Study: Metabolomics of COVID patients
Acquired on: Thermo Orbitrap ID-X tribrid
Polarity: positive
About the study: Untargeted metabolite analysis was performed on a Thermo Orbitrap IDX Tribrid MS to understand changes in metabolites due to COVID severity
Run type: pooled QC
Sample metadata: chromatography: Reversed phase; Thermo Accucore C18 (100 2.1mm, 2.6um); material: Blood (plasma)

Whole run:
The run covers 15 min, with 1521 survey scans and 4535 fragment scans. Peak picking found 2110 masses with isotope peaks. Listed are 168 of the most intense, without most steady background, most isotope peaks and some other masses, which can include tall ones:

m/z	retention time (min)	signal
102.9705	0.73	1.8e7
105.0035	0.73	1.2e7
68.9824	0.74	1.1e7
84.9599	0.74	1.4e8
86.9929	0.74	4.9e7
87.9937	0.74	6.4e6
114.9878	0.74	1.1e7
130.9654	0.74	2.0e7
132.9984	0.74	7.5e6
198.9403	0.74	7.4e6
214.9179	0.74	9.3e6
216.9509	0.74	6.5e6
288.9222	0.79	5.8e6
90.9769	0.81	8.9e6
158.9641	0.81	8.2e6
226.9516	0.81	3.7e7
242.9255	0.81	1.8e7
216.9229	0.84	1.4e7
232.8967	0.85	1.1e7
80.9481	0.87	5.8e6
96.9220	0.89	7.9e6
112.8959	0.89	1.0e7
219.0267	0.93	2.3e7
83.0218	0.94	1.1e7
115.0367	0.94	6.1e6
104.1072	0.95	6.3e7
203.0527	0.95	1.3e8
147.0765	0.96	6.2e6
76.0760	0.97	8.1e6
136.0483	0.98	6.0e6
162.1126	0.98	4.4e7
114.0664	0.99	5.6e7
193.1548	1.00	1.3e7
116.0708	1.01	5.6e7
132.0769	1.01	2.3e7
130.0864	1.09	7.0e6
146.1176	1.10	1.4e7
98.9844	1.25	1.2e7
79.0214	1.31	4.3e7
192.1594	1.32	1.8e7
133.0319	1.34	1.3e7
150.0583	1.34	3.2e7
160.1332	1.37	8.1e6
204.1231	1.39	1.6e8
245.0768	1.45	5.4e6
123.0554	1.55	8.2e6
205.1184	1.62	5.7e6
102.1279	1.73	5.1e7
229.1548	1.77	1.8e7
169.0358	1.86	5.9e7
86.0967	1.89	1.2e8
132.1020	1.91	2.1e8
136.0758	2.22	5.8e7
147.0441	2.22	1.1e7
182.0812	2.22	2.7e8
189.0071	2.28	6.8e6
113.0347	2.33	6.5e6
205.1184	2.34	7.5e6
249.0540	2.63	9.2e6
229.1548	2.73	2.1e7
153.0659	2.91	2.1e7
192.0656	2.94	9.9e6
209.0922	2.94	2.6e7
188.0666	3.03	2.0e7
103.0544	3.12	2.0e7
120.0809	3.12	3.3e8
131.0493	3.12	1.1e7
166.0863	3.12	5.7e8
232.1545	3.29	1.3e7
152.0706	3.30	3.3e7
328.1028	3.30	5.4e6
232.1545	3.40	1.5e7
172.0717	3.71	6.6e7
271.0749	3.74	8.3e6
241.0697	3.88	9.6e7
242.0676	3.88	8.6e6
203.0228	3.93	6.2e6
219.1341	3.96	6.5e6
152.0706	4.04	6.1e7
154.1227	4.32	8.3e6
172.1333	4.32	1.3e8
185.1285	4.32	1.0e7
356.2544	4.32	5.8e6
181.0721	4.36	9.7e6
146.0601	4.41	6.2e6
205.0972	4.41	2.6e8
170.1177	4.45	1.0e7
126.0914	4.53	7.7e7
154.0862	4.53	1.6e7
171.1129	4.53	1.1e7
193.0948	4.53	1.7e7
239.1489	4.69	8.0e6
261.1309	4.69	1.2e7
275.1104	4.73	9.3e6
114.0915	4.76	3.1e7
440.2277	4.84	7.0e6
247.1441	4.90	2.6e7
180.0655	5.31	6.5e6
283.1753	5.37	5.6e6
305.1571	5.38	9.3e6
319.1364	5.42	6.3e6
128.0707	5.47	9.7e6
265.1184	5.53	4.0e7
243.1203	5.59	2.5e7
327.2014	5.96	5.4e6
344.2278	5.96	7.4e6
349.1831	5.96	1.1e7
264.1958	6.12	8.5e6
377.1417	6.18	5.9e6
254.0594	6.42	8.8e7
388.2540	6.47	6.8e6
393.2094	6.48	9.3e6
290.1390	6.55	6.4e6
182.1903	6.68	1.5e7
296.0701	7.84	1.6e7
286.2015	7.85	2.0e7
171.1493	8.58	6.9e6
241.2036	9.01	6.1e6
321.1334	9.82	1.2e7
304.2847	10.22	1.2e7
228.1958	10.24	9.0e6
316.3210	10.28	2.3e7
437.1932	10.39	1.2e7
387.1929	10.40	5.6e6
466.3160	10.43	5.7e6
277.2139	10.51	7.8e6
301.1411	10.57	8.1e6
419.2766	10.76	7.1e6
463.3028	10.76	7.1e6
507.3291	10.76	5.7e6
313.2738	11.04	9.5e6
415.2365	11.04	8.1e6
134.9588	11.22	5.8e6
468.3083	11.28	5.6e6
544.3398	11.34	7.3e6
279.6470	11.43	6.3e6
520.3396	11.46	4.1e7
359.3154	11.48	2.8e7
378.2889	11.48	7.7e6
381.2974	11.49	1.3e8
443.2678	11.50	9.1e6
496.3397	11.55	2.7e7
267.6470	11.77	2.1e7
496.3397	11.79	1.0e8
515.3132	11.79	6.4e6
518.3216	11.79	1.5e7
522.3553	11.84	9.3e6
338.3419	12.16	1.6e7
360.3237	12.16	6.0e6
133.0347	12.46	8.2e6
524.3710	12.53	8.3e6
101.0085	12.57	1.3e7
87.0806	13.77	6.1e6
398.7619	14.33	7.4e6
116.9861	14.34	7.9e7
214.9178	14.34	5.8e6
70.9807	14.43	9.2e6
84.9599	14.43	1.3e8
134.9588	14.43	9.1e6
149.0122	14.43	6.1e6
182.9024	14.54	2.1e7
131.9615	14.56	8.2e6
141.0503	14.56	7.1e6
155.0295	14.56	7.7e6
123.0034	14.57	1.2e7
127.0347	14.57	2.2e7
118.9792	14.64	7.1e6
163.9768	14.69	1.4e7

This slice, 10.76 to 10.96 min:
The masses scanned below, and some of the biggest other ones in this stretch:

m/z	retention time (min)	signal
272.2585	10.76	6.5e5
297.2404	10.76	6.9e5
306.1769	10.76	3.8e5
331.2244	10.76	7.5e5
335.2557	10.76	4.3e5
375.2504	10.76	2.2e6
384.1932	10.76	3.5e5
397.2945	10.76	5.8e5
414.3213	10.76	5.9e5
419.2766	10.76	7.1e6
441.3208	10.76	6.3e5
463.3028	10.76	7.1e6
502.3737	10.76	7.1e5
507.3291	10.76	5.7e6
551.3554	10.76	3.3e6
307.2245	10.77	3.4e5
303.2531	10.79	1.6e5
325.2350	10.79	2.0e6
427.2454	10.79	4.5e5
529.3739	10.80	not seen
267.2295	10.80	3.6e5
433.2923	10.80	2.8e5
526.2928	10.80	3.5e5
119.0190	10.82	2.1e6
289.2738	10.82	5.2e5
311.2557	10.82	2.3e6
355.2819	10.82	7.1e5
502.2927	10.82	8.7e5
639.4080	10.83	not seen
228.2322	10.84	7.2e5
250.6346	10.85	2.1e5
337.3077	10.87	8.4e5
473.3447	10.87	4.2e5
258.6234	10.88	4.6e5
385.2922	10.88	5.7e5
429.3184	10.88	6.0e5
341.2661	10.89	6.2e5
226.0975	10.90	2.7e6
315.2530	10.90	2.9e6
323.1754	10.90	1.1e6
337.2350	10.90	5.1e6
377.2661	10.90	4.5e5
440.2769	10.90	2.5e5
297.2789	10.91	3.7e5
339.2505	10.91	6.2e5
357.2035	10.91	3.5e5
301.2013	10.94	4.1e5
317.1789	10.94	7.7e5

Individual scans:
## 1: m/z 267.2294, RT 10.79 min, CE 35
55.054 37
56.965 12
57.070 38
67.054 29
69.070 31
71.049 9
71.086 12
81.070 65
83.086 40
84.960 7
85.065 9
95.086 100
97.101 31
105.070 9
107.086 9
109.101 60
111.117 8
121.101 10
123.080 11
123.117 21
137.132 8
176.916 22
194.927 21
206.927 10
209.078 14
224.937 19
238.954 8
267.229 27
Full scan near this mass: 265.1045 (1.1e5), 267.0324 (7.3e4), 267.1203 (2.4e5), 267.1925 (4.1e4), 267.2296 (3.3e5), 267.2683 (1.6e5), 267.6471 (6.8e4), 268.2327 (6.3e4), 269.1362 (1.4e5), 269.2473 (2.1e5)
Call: Fragments with one fitting formula: 71.086 C5H11+, 67.054 C5H7+, 57.070 C4H9+, 55.054 C4H7+. The spectrum may be mixed.

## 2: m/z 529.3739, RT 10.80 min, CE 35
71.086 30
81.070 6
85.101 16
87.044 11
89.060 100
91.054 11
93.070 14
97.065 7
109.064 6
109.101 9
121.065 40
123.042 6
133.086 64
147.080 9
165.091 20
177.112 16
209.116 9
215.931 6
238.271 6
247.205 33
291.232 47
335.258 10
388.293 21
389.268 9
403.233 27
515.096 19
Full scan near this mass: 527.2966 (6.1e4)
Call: Likely formula C29H52O8 ([M+H]+, ion C29H53O8+). Confidence 0.94.
Annotated peaks:
  403.233 C20H35O8+
  335.258 C21H35O3+
  291.232 C19H31O2+
  247.205 C17H27O+
  165.091 C10H13O2+
  147.080 C10H11O+
  121.065 C8H9O+
  109.101 C8H13+
  109.064 C7H9O+
  97.065 C6H9O+
  93.070 C7H9+
  91.054 C7H7+
  87.044 C4H7O2+
  85.101 C6H13+
  81.070 C6H9+
  71.086 C5H11+
Possible structures for C29H52O8 [M+H]+ (probability):
  CCCCCCCCCc1ccc(OCCOCCOCCOCCOCCOCCOCCO)cc1, p=22%
  CCCCCCC(C)(C)c1ccc(OCCOCCOCCOCCOCCOCCOCCO)cc1, p=15%
  other, p=63%

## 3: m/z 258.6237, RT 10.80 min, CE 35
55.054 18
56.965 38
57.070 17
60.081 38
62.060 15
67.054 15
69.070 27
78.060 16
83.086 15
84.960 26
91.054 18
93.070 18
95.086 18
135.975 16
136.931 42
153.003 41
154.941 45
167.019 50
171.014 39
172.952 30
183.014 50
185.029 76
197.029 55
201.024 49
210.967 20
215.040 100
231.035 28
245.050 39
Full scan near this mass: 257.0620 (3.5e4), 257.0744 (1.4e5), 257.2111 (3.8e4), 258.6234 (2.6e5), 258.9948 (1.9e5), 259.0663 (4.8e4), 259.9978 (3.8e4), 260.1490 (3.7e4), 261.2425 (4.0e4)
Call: Fragments with one fitting formula: 57.070 C4H9+, 55.054 C4H7+.

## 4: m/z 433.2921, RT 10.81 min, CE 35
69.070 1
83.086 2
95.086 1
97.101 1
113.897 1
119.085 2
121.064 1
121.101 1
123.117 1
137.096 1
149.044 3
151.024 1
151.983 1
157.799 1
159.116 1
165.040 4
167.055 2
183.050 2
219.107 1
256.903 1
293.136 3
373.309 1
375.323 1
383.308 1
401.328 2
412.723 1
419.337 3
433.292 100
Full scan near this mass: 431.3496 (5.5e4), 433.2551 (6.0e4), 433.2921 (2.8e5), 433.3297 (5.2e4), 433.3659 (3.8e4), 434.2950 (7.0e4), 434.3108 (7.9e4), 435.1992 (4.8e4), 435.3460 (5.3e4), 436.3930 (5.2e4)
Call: Fragments with one fitting formula: 149.044 C5H9O5+, 137.096 C9H13O+, 123.117 C9H15+, 121.101 C9H13+, 119.085 C9H11+, 97.101 C7H13+, 95.086 C7H11+, 83.086 C6H11+, 69.070 C5H9+.

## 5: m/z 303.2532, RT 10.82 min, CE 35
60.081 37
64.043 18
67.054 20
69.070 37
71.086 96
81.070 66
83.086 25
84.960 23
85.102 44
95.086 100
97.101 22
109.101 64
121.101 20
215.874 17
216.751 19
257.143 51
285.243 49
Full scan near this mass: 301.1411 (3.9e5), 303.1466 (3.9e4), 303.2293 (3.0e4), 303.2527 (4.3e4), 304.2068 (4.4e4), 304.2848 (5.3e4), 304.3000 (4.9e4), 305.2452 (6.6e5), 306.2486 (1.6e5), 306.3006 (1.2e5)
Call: Likely the lipid MG 14:0 (C17H34O4, [M+H]+). Confidence 0.76. The spectrum may be mixed.
Annotated peaks:
  285.243 C17H33O3+
  121.101 C9H13+
  109.101 C8H13+
  97.101 C7H13+
  95.086 C7H11+
  85.102 C6H13+
  83.086 C6H11+
  81.070 C6H9+
  71.086 C5H11+
  69.070 C5H9+
  67.054 C5H7+

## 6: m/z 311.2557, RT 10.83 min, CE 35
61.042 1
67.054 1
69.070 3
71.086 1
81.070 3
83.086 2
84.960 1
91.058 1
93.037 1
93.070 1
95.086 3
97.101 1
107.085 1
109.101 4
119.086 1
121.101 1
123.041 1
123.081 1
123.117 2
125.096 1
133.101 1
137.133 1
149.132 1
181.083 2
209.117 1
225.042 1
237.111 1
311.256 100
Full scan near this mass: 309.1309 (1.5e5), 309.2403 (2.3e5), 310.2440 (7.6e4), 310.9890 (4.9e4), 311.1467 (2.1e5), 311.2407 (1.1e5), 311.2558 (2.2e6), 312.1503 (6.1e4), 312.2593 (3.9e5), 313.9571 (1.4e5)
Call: Likely formula C17H36O3 ([M+Na]+, ion C17H36NaO3+). This ion alone may not settle the call. Confidence 0.87.
Annotated peaks:
  311.256 C17H36NaO3+ (precursor)
  149.132 C11H17+
  137.133 C10H17+
  125.096 C8H13O+
  123.117 C9H15+
  121.101 C9H13+
  109.101 C8H13+
  107.085 C8H11+
  97.101 C7H13+
  95.086 C7H11+
  93.070 C7H9+
  83.086 C6H11+
  81.070 C6H9+
  71.086 C5H11+
  69.070 C5H9+
  67.054 C5H7+

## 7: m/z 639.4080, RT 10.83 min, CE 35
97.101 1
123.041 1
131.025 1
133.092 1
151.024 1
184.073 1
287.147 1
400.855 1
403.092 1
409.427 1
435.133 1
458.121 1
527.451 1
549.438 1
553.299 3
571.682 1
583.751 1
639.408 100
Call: Tentative composition C33H60NaO10+. This scan alone may not settle the call.

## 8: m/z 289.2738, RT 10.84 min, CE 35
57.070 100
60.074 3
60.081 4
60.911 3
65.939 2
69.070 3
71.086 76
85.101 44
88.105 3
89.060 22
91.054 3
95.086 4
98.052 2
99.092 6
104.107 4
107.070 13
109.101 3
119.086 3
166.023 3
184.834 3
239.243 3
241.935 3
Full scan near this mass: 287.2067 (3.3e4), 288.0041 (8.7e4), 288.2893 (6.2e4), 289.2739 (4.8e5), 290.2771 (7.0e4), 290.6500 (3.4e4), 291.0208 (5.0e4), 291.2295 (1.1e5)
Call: Appears at about the same time as scan 6, and together they fit one molecule, C17H36O3, as [M+Na]+ there and [M+H]+ here. That would make the ion C17H37O3+.
Annotated peaks:
  107.070 C4H11O3+
  85.101 C6H13+
  71.086 C5H11+
  57.070 C4H9+
Possible structures for C17H36O3 [M+H]+ (probability):
  2-(2-tridecoxyethoxy)ethanol, CCCCCCCCCCCCCOCCOCCO, p=27%
  other, p=73%

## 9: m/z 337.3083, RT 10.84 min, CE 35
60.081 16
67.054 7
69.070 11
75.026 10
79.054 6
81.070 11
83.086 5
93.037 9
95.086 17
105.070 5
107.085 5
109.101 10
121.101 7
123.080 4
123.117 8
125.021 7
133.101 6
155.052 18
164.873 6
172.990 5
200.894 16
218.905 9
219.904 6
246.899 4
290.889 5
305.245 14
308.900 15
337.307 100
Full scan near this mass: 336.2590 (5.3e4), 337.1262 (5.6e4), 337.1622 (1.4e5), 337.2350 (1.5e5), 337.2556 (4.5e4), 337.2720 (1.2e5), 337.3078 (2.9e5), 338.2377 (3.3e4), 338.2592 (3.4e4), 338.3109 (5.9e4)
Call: Fragments with one fitting formula: 133.101 C10H13+, 123.117 C9H15+, 123.080 C8H11O+, 121.101 C9H13+, 109.101 C8H13+, 107.085 C8H11+, 105.070 C8H9+, 95.086 C7H11+, 83.086 C6H11+, 81.070 C6H9+, 79.054 C6H7+, 69.070 C5H9+, 67.054 C5H7+, 60.081 C3H10N+. The spectrum may be mixed.

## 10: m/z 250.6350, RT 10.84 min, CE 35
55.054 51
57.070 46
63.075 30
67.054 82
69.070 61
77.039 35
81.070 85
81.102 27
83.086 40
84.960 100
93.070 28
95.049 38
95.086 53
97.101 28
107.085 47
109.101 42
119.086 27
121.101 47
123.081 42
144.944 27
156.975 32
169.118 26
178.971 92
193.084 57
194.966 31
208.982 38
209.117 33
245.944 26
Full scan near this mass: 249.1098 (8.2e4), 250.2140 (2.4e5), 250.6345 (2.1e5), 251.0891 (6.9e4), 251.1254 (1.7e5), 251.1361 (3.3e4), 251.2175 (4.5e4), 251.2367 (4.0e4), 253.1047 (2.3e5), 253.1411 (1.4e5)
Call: Unassigned. The spectrum may be mixed.

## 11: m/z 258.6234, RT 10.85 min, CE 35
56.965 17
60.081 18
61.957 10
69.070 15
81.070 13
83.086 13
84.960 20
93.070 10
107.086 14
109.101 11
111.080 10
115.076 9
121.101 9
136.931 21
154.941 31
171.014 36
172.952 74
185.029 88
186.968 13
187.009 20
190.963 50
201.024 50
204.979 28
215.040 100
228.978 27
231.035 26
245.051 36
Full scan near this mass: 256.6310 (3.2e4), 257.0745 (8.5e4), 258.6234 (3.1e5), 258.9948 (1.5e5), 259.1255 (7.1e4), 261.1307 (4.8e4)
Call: No confident match or formula.

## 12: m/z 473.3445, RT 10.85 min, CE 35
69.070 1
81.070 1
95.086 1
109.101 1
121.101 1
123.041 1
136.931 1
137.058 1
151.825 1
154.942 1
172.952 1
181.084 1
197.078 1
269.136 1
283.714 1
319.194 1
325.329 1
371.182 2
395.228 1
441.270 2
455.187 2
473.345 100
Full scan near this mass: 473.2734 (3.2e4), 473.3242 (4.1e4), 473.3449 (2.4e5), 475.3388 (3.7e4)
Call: Fragments with one fitting formula: 121.101 C9H13+, 109.101 C8H13+, 95.086 C7H11+, 81.070 C6H9+, 69.070 C5H9+.

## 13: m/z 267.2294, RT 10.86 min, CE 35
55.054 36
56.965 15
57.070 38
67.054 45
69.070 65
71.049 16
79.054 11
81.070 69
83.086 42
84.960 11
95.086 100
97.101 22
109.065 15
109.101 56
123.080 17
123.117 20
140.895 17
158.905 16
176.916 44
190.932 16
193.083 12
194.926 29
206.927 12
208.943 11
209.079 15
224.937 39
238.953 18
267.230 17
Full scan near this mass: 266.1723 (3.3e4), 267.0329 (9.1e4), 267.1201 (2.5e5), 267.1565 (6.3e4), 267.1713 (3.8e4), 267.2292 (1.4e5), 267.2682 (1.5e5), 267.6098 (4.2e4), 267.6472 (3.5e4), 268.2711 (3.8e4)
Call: Fragments with one fitting formula: 67.054 C5H7+, 57.070 C4H9+, 55.054 C4H7+. The spectrum may be mixed.

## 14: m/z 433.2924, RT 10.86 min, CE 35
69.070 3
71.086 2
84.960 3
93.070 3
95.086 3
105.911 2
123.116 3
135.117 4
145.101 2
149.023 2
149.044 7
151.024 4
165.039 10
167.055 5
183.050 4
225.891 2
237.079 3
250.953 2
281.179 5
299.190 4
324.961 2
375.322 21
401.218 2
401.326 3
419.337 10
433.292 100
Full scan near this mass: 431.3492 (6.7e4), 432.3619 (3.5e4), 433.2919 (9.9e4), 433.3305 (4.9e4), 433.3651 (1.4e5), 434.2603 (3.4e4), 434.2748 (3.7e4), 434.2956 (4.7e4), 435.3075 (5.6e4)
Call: Fragments with one fitting formula: 149.044 C5H9O5+, 145.101 C11H13+, 135.117 C10H15+, 95.086 C7H11+, 93.070 C7H9+, 71.086 C5H11+, 69.070 C5H9+. The spectrum may be mixed.

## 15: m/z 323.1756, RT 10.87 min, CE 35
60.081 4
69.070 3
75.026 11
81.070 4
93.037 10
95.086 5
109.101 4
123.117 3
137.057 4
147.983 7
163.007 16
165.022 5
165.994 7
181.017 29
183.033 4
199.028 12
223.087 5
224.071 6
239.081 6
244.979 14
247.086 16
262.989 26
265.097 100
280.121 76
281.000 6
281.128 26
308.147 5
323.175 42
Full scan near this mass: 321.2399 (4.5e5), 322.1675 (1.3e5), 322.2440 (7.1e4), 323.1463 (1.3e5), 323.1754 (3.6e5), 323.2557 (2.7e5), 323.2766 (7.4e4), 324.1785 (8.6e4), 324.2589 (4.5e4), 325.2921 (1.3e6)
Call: Likely 1,4-Bis(N-isopropylamino)anthraquinone, CC(C)Nc1ccc(NC(C)C)c2c1C(=O)c1ccccc1C2=O (C20H22N2O2, [M+H]+). Confidence 0.84. Likely class: Anthracenes. The spectrum may be mixed.
Annotated peaks:
  323.175 C20H23N2O2+ (precursor)
  281.128 C17H17N2O2+
  280.121 C17H16N2O2+•
  265.097 C16H13N2O2+
  239.081 C14H11N2O2+
  224.071 C14H10NO2+
  223.087 C14H11N2O+
  95.086 C7H11+
  81.070 C6H9+
Possible structures for C20H22N2O2 [M+H]+ (probability):
  1,4-Bis(N-isopropylamino)anthraquinone, CC(C)Nc1ccc(NC(C)C)c2c1C(=O)c1ccccc1C2=O, p=84%
  other, p=16%

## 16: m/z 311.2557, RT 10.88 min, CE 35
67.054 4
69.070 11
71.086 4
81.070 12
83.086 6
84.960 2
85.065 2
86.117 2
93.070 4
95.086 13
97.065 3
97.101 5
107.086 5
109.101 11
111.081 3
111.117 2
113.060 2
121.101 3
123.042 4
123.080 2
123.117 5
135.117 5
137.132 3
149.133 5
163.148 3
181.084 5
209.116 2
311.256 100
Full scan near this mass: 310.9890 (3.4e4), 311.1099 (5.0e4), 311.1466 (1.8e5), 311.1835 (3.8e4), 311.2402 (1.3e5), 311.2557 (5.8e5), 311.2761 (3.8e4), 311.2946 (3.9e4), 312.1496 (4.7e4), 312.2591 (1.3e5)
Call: Likely formula C17H36O3 ([M+Na]+, ion C17H36NaO3+). This ion alone may not settle the call. Confidence 0.87.
Annotated peaks:
  311.256 C17H36NaO3+ (precursor)
  163.148 C12H19+
  149.133 C11H17+
  137.132 C10H17+
  135.117 C10H15+
  123.117 C9H15+
  121.101 C9H13+
  111.117 C8H15+
  111.081 C7H11O+
  109.101 C8H13+
  107.086 C8H11+
  97.101 C7H13+
  97.065 C6H9O+
  95.086 C7H11+
  93.070 C7H9+
  85.065 C5H9O+
  83.086 C6H11+
  81.070 C6H9+
  71.086 C5H11+
  69.070 C5H9+
  67.054 C5H7+

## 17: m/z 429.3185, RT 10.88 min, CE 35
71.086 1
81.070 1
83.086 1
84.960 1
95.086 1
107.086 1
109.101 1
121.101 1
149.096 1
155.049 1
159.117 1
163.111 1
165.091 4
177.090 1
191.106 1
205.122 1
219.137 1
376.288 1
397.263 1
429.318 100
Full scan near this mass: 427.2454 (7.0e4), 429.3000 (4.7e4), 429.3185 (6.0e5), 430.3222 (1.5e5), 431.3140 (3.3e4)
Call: Fragments with one fitting formula: 163.111 C11H15O+, 159.117 C12H15+, 121.101 C9H13+, 109.101 C8H13+, 107.086 C8H11+, 95.086 C7H11+, 83.086 C6H11+, 81.070 C6H9+, 71.086 C5H11+. Formula candidates: C22H46NaO6+ 0.10.

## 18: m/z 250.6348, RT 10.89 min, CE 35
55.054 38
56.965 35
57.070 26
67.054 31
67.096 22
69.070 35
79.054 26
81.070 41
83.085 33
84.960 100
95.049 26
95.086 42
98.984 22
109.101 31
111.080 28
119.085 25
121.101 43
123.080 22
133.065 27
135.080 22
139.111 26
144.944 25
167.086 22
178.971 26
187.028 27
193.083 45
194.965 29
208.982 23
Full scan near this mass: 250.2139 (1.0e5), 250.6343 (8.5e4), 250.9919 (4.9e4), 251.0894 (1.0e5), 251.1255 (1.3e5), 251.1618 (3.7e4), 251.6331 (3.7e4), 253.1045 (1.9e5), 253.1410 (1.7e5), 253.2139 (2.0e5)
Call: No annotation. The spectrum may be mixed.

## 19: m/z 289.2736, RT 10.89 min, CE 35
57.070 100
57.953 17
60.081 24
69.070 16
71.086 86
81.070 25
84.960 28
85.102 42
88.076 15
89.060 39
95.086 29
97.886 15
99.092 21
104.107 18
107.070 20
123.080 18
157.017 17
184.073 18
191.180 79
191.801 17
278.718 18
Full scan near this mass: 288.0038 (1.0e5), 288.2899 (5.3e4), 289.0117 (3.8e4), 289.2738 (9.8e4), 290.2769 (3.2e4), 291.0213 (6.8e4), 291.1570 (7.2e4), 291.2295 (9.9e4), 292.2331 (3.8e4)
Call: Elutes with scan 6, and the two masses fit one molecule, C17H36O3, as [M+Na]+ there and [M+H]+ here. That would make the ion C17H37O3+.
Annotated peaks:
  191.180 C14H23+
  107.070 C4H11O3+
  95.086 C7H11+
  85.102 C6H13+
  81.070 C6H9+
  71.086 C5H11+
  69.070 C5H9+
  57.070 C4H9+
Possible structures for C17H36O3 [M+H]+ (probability):
  2-(2-tridecoxyethoxy)ethanol, CCCCCCCCCCCCCOCCOCCO, p=39%
  other, p=61%

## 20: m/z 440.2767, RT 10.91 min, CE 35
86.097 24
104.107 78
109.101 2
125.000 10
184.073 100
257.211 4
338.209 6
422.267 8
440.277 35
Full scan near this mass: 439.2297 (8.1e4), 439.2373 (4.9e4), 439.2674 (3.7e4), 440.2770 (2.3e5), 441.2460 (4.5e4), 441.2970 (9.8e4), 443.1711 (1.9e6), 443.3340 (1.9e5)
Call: Lipid: LPC 12:0 (C20H42NO7P, [M+H]+).
Annotated peaks:
  440.277 C20H43NO7P+ (precursor)
  422.267 C20H41NO6P+
  338.209 C15H33NO5P+
  257.211 C15H29O3+
  184.073 C5H15NO4P+
  125.000 C2H6O4P+
  104.107 C5H14NO+
  86.097 C5H12N+

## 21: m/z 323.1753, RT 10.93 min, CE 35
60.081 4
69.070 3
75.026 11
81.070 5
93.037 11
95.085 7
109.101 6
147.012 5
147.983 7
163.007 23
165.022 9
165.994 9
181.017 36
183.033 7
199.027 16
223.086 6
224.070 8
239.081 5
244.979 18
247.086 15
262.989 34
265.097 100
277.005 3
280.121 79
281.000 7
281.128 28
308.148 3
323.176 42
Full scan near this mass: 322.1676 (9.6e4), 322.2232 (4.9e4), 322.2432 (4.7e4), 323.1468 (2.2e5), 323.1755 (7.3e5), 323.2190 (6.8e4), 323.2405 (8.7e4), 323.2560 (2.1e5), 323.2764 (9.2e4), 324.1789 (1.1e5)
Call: Likely 1,4-Bis(N-isopropylamino)anthraquinone, CC(C)Nc1ccc(NC(C)C)c2c1C(=O)c1ccccc1C2=O (C20H22N2O2, [M+H]+). Confidence 0.84. Likely class: Anthracenes. The spectrum may be mixed.
Annotated peaks:
  323.176 C20H23N2O2+ (precursor)
  281.128 C17H17N2O2+
  280.121 C17H16N2O2+•
  265.097 C16H13N2O2+
  239.081 C14H11N2O2+
  224.070 C14H10NO2+
  223.086 C14H11N2O+
  109.101 C8H13+
  95.085 C7H11+
  81.070 C6H9+
  60.081 C3H10N+
Possible structures for C20H22N2O2 [M+H]+ (probability):
  1,4-Bis(N-isopropylamino)anthraquinone, CC(C)Nc1ccc(NC(C)C)c2c1C(=O)c1ccccc1C2=O, p=84%
  other, p=16%

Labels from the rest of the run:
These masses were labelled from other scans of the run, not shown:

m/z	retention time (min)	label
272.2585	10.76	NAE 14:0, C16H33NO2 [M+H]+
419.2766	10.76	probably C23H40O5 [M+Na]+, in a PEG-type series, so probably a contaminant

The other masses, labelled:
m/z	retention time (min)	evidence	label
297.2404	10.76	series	likely a PEG-type polymer or detergent, in a series 44.026 Da apart in neutral mass
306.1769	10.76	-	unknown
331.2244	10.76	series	likely a PEG-type polymer or detergent, in a series 44.026 Da apart in neutral mass
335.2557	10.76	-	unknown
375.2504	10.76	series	likely a PEG-type polymer or detergent, in a series 44.026 Da apart in neutral mass
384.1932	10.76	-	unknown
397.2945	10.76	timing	probably [M+H]+ of the molecule that gives 419.2766 (C23H40O5), in a PEG-type series, so probably a contaminant
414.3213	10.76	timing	probably [M+NH4]+ of the molecule that gives 419.2766 (C23H40O5), in a PEG-type series, so probably a contaminant
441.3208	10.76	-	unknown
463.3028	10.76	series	likely a PEG-type polymer or detergent, in a series 44.026 Da apart in neutral mass
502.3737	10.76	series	likely a PEG-type polymer or detergent, in a series 44.026 Da apart in neutral mass
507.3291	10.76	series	likely a PEG-type polymer or detergent, in a series 44.026 Da apart in neutral mass
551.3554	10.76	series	likely a PEG-type polymer or detergent, in a series 44.026 Da apart in neutral mass
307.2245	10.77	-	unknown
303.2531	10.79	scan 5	likely MG 14:0, C17H34O4 [M+H]+ (the spectrum may be mixed)
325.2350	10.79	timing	probably [M+Na]+ of the molecule that gives 303.2531 (likely MG 14:0)
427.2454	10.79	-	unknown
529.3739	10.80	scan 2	probably C29H52O8 [M+H]+ (not in the survey scan, so doubtful)
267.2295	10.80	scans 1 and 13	unknown
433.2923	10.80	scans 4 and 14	unknown
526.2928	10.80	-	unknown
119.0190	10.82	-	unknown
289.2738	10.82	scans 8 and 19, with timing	probably [M+H]+ of the molecule that gives 311.2557 (C17H36O3)
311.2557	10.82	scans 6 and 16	probably C17H36O3 [M+Na]+
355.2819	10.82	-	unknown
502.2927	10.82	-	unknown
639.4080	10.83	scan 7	tentatively C33H60NaO10+ (not in the survey scan, so doubtful)
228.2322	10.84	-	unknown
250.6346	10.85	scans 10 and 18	unknown
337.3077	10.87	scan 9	unknown
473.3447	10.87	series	likely a PEG-type polymer or detergent, in a series 44.026 Da apart in neutral mass
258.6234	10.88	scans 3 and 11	unknown
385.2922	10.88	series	likely a PEG-type polymer or detergent, in a series 44.026 Da apart in neutral mass
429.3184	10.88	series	likely a PEG-type polymer or detergent, in a series 44.026 Da apart in neutral mass
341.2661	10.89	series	likely a PEG-type polymer or detergent, in a series 44.026 Da apart in neutral mass
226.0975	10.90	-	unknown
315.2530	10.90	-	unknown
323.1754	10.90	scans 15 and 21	likely 1,4-Bis(N-isopropylamino)anthraquinone, C20H22N2O2 [M+H]+ (the spectrum may be mixed), usually a lab contaminant
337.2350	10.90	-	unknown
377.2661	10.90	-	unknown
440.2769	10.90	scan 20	LPC 12:0, C20H42NO7P [M+H]+
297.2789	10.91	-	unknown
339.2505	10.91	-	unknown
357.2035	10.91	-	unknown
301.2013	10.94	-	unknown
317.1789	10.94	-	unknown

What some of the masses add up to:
- At 10.76 min, 3 masses probably come from one molecule, C23H40O5, in a PEG-type series, so probably a contaminant: 419.2766 [M+Na]+, 397.2945 [M+H]+ and 414.3213 [M+NH4]+.
- At 10.79 min, 2 masses probably come from one molecule, likely MG 14:0 (C17H34O4): 303.2531 [M+H]+ and 325.2350 [M+Na]+.
- At 10.82 min, 2 masses probably come from one molecule, C17H36O3: 311.2557 [M+Na]+ and 289.2738 [M+H]+.